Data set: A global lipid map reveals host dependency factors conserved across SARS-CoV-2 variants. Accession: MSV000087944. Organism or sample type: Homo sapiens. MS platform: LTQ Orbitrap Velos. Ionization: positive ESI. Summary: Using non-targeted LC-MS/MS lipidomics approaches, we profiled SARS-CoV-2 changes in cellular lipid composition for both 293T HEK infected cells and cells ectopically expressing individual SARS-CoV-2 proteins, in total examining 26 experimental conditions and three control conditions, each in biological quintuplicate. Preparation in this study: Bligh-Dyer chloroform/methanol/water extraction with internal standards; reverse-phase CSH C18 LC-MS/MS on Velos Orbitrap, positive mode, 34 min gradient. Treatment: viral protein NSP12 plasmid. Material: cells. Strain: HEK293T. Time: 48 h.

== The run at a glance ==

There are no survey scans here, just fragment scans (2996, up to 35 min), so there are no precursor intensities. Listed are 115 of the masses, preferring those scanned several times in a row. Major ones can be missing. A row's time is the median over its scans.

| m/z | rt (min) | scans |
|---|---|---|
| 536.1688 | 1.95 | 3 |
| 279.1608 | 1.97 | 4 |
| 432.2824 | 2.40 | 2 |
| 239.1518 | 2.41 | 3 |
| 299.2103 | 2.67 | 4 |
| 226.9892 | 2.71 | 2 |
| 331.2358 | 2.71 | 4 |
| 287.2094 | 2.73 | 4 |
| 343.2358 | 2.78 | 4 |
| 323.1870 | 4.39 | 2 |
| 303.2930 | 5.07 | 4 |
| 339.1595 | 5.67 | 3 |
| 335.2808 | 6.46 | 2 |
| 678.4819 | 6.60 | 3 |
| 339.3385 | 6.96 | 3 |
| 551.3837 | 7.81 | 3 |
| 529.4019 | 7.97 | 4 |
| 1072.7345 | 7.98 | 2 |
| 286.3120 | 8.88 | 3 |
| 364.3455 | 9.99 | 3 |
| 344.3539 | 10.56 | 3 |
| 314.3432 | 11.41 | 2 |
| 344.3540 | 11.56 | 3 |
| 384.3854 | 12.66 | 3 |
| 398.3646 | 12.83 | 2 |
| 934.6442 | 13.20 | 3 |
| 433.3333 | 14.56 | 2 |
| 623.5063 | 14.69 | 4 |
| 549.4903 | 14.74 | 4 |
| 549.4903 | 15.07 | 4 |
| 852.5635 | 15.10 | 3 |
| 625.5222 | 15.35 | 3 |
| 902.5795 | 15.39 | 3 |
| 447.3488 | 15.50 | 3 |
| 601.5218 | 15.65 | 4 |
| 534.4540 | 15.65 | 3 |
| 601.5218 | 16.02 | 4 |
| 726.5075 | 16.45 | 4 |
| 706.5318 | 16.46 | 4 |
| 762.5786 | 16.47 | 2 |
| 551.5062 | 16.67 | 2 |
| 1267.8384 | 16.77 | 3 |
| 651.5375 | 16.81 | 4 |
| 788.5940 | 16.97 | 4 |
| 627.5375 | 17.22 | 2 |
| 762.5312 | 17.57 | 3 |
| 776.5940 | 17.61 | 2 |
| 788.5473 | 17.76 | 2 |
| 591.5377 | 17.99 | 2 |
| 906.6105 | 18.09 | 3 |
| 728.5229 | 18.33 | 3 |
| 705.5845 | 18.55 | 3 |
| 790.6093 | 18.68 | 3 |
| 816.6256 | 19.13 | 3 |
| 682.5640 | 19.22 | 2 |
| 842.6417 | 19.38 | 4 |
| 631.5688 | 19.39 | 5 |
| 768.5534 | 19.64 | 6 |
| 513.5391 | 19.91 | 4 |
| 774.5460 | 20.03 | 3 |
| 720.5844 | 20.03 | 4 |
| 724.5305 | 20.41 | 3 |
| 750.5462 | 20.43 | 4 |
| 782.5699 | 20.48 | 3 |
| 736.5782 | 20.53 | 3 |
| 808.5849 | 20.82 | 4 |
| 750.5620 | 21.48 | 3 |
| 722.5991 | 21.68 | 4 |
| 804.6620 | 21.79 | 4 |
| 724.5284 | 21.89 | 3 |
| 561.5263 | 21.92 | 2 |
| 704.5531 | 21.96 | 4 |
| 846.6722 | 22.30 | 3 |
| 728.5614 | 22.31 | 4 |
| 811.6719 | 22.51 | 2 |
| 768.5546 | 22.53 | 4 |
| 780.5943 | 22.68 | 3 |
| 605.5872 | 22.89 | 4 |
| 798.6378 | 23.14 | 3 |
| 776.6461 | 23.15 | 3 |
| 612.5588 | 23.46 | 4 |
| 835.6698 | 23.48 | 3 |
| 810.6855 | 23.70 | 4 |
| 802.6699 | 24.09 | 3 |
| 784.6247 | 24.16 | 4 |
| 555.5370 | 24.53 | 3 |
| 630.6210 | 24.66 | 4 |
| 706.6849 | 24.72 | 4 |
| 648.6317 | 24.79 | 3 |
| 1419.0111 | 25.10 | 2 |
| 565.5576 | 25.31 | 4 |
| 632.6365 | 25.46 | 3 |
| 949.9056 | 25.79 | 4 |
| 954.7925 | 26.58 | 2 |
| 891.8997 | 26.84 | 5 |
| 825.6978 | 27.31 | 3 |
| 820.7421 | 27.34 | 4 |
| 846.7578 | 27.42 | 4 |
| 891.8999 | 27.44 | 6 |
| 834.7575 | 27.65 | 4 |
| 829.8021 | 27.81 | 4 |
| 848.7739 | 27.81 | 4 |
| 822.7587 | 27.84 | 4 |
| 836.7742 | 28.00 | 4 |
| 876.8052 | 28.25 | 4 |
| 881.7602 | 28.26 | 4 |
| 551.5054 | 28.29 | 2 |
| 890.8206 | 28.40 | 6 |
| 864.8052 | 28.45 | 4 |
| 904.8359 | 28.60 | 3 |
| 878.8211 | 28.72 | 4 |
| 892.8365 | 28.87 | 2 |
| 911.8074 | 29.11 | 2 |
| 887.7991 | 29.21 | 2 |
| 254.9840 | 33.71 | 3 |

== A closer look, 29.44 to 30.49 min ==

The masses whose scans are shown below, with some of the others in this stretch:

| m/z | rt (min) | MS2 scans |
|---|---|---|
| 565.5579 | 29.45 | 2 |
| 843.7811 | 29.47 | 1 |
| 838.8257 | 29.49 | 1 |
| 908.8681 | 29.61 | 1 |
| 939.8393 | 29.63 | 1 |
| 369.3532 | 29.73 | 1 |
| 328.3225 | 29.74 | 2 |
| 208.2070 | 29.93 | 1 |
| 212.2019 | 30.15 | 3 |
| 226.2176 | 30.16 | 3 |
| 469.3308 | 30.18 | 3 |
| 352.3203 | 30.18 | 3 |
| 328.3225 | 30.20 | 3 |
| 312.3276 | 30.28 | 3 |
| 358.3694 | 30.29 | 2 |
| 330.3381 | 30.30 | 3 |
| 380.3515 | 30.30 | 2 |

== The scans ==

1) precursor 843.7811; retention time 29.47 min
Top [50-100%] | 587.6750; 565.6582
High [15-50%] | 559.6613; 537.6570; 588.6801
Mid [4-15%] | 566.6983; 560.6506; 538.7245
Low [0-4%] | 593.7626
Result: Best ion formula, uncertain: C53H104NaO5+. Another ion of the same compound would help confirm this.

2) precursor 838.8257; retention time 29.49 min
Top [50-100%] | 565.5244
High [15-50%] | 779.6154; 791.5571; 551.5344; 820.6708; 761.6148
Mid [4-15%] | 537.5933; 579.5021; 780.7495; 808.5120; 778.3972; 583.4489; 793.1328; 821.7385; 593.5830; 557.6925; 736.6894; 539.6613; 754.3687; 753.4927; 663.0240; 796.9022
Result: Best ion formula, uncertain: C53H108NO5+. This scan alone may not settle the call.

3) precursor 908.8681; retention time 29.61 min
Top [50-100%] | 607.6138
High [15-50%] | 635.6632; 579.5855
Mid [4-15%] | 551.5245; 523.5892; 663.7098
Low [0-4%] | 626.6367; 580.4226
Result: The ion is C57H114NO6+.

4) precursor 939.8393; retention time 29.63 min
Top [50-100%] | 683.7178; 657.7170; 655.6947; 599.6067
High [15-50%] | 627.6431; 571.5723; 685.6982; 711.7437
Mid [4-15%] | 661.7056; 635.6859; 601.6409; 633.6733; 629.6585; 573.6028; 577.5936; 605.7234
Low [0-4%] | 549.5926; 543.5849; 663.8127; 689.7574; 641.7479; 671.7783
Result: Best ion formula, uncertain: C59H112NaO6+. This scan alone may not settle the call.

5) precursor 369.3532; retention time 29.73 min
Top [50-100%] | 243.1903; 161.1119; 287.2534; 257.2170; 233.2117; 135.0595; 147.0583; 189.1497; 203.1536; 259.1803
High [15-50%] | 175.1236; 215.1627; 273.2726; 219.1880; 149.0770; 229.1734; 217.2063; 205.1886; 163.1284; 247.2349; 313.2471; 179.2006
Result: The ion is C27H45+. This scan alone may not settle the call. Much of the strong signal is not assigned to this ion.

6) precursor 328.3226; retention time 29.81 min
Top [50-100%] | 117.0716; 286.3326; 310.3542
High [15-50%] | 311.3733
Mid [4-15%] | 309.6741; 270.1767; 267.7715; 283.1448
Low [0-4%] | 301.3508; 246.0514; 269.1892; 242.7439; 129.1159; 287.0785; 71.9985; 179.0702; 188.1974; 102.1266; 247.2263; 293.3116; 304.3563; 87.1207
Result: Best ion formula, uncertain: C20H42NO2+. Much of the strong signal is not assigned to this ion.

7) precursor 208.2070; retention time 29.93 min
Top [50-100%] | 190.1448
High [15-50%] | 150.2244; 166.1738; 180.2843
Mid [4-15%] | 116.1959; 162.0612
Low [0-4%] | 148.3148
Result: The ion is C14H26N+. Much of the strong signal is not assigned to this ion.

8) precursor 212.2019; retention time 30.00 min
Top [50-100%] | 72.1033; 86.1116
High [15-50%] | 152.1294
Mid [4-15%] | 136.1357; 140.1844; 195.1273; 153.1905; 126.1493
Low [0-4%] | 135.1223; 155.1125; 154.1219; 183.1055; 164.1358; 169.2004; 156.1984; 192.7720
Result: Best ion formula, uncertain: C13H26NO+. This scan alone may not settle the call. Much of the strong signal is not assigned to this ion.

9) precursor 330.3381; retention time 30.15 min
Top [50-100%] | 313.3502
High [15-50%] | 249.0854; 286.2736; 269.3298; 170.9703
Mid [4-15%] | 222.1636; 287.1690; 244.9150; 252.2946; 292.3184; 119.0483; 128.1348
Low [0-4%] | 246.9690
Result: Best ion formula, uncertain: C20H44NO2+. Much of the strong signal is not assigned to this ion.

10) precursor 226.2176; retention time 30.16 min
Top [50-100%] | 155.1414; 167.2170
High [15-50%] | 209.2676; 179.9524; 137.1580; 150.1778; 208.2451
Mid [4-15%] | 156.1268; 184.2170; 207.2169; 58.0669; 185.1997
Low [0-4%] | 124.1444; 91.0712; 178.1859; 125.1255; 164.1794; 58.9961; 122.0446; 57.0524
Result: Best ion formula, uncertain: C14H28NO+. This scan alone may not settle the call. Much of the strong signal is not assigned to this ion.

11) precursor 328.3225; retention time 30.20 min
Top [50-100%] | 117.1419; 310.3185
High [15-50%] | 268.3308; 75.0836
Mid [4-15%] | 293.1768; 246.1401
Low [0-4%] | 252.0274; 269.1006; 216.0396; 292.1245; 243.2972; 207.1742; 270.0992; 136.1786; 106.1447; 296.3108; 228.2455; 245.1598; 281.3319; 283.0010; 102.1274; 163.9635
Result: Best ion formula, uncertain: C20H42NO2+. Much of the strong signal is not assigned to this ion.

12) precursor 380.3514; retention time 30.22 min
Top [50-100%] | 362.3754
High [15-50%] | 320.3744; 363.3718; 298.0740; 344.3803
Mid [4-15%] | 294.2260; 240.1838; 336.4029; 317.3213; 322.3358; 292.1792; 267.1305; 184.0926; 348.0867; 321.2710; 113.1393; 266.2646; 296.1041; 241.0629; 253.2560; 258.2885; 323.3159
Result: Best ion formula, uncertain: C22H47NNaO2+. Another ion of the same compound would help confirm this. Much of the strong signal is not assigned to this ion.

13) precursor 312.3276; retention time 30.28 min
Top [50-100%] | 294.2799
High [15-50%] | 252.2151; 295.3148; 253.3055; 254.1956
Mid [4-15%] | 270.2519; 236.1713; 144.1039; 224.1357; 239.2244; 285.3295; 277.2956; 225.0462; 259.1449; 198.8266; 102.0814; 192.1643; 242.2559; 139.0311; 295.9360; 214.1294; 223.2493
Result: Best ion formula, uncertain: C20H42NO+. This scan alone may not settle the call. Much of the strong signal is not assigned to this ion.

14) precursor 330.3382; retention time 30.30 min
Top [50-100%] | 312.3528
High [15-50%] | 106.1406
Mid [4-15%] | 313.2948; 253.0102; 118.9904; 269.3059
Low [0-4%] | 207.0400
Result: Best ion formula, uncertain: C20H44NO2+. Much of the strong signal is not assigned to this ion.

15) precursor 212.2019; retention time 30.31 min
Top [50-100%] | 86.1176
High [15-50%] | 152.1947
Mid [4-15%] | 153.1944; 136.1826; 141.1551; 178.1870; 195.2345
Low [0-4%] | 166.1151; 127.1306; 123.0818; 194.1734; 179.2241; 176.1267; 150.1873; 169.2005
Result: Best ion formula, uncertain: C13H26NO+. This scan alone may not settle the call. Much of the strong signal is not assigned to this ion.

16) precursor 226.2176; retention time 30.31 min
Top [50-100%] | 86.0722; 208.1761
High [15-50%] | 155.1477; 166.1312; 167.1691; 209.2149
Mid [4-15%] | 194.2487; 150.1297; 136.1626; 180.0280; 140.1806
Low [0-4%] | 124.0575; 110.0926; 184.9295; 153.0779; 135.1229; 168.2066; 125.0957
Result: Best ion formula, uncertain: C14H28NO+. Much of the strong signal is not assigned to this ion.

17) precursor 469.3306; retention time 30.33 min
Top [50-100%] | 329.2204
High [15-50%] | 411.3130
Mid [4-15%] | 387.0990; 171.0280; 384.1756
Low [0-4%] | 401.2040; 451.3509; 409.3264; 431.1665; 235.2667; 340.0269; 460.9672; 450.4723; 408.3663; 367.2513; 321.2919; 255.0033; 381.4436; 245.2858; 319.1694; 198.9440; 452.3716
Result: Best ion formula, uncertain: C28H46NaO4+. This scan alone may not settle the call. Much of the strong signal is not assigned to this ion.

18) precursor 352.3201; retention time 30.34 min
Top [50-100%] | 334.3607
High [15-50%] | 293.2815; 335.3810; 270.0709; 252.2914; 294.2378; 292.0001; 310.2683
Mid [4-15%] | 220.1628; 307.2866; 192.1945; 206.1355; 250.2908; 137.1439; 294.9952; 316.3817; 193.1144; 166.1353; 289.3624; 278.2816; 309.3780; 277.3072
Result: Best ion formula, uncertain: C20H43NNaO2+. Another ion of the same compound would help confirm this. Much of the strong signal is not assigned to this ion.

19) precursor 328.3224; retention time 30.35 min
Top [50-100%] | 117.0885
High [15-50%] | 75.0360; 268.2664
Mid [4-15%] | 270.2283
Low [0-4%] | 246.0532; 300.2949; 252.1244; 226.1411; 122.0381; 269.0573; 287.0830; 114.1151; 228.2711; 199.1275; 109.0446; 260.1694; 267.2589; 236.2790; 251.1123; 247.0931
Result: Best ion formula, uncertain: C20H42NO2+. Much of the strong signal is not assigned to this ion.

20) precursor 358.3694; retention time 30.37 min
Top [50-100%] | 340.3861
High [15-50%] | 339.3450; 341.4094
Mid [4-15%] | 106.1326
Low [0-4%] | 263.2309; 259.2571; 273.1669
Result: Best ion formula, uncertain: C22H48NO2+. This scan alone may not settle the call. Much of the strong signal is not assigned to this ion.

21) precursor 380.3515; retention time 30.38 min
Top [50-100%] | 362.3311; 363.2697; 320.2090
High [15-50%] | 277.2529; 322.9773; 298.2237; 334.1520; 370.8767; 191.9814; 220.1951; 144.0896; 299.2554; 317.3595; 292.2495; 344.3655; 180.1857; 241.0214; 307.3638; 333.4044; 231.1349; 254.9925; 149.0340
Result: Best ion formula, uncertain: C22H47NNaO2+. Another ion of the same compound would help confirm this. Much of the strong signal is not assigned to this ion.

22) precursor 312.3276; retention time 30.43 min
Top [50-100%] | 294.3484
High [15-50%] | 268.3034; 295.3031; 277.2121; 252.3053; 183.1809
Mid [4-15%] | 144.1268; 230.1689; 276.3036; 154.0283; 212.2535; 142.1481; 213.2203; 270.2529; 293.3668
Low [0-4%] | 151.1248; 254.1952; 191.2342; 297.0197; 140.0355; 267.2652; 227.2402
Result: Best ion formula, uncertain: C20H42NO+. Much of the strong signal is not assigned to this ion.

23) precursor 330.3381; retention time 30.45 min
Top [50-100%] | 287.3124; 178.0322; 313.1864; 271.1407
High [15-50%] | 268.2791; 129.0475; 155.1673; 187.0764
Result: Best ion formula, uncertain: C20H44NO2+. Much of the strong signal is not assigned to this ion.

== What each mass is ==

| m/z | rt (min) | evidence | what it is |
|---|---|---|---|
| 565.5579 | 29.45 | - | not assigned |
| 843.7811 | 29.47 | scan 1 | tentatively C53H104NaO5+ |
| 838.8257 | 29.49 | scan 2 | tentatively C53H108NO5+ |
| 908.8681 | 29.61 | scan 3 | probably C57H114NO6+ |
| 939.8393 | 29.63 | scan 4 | tentatively C59H112NaO6+ |
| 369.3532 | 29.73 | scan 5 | probably C27H45+ (the spectrum may be mixed) |
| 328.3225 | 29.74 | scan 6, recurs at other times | tentatively C20H42NO2+ (the spectrum may be mixed) (perhaps background, or a peak's tail) |
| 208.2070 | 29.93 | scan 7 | probably C14H26N+ (the spectrum may be mixed) |
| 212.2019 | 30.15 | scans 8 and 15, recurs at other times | tentatively C13H26NO+ (the spectrum may be mixed) (perhaps background, or a peak's tail) |
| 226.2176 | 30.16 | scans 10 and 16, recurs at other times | tentatively C14H28NO+ (the spectrum may be mixed) (perhaps background, or a peak's tail) |
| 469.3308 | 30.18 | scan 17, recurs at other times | tentatively C28H46NaO4+ (the spectrum may be mixed) (perhaps background, or a peak's tail) |
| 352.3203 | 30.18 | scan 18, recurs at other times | tentatively C20H43NNaO2+ (the spectrum may be mixed) (perhaps background, or a peak's tail) |
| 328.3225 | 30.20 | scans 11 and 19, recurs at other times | tentatively C20H42NO2+ (the spectrum may be mixed) (perhaps background, or a peak's tail) |
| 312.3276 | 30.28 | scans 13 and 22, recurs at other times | tentatively C20H42NO+ (the spectrum may be mixed) (perhaps background, or a peak's tail) |
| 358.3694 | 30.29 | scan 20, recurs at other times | tentatively C22H48NO2+ (the spectrum may be mixed) (perhaps background, or a peak's tail) |
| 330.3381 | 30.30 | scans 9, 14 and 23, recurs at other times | tentatively C20H44NO2+ (the spectrum may be mixed) (perhaps background, or a peak's tail) |
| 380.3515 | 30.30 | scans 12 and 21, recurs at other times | tentatively C22H47NNaO2+ (the spectrum may be mixed) (perhaps background, or a peak's tail) |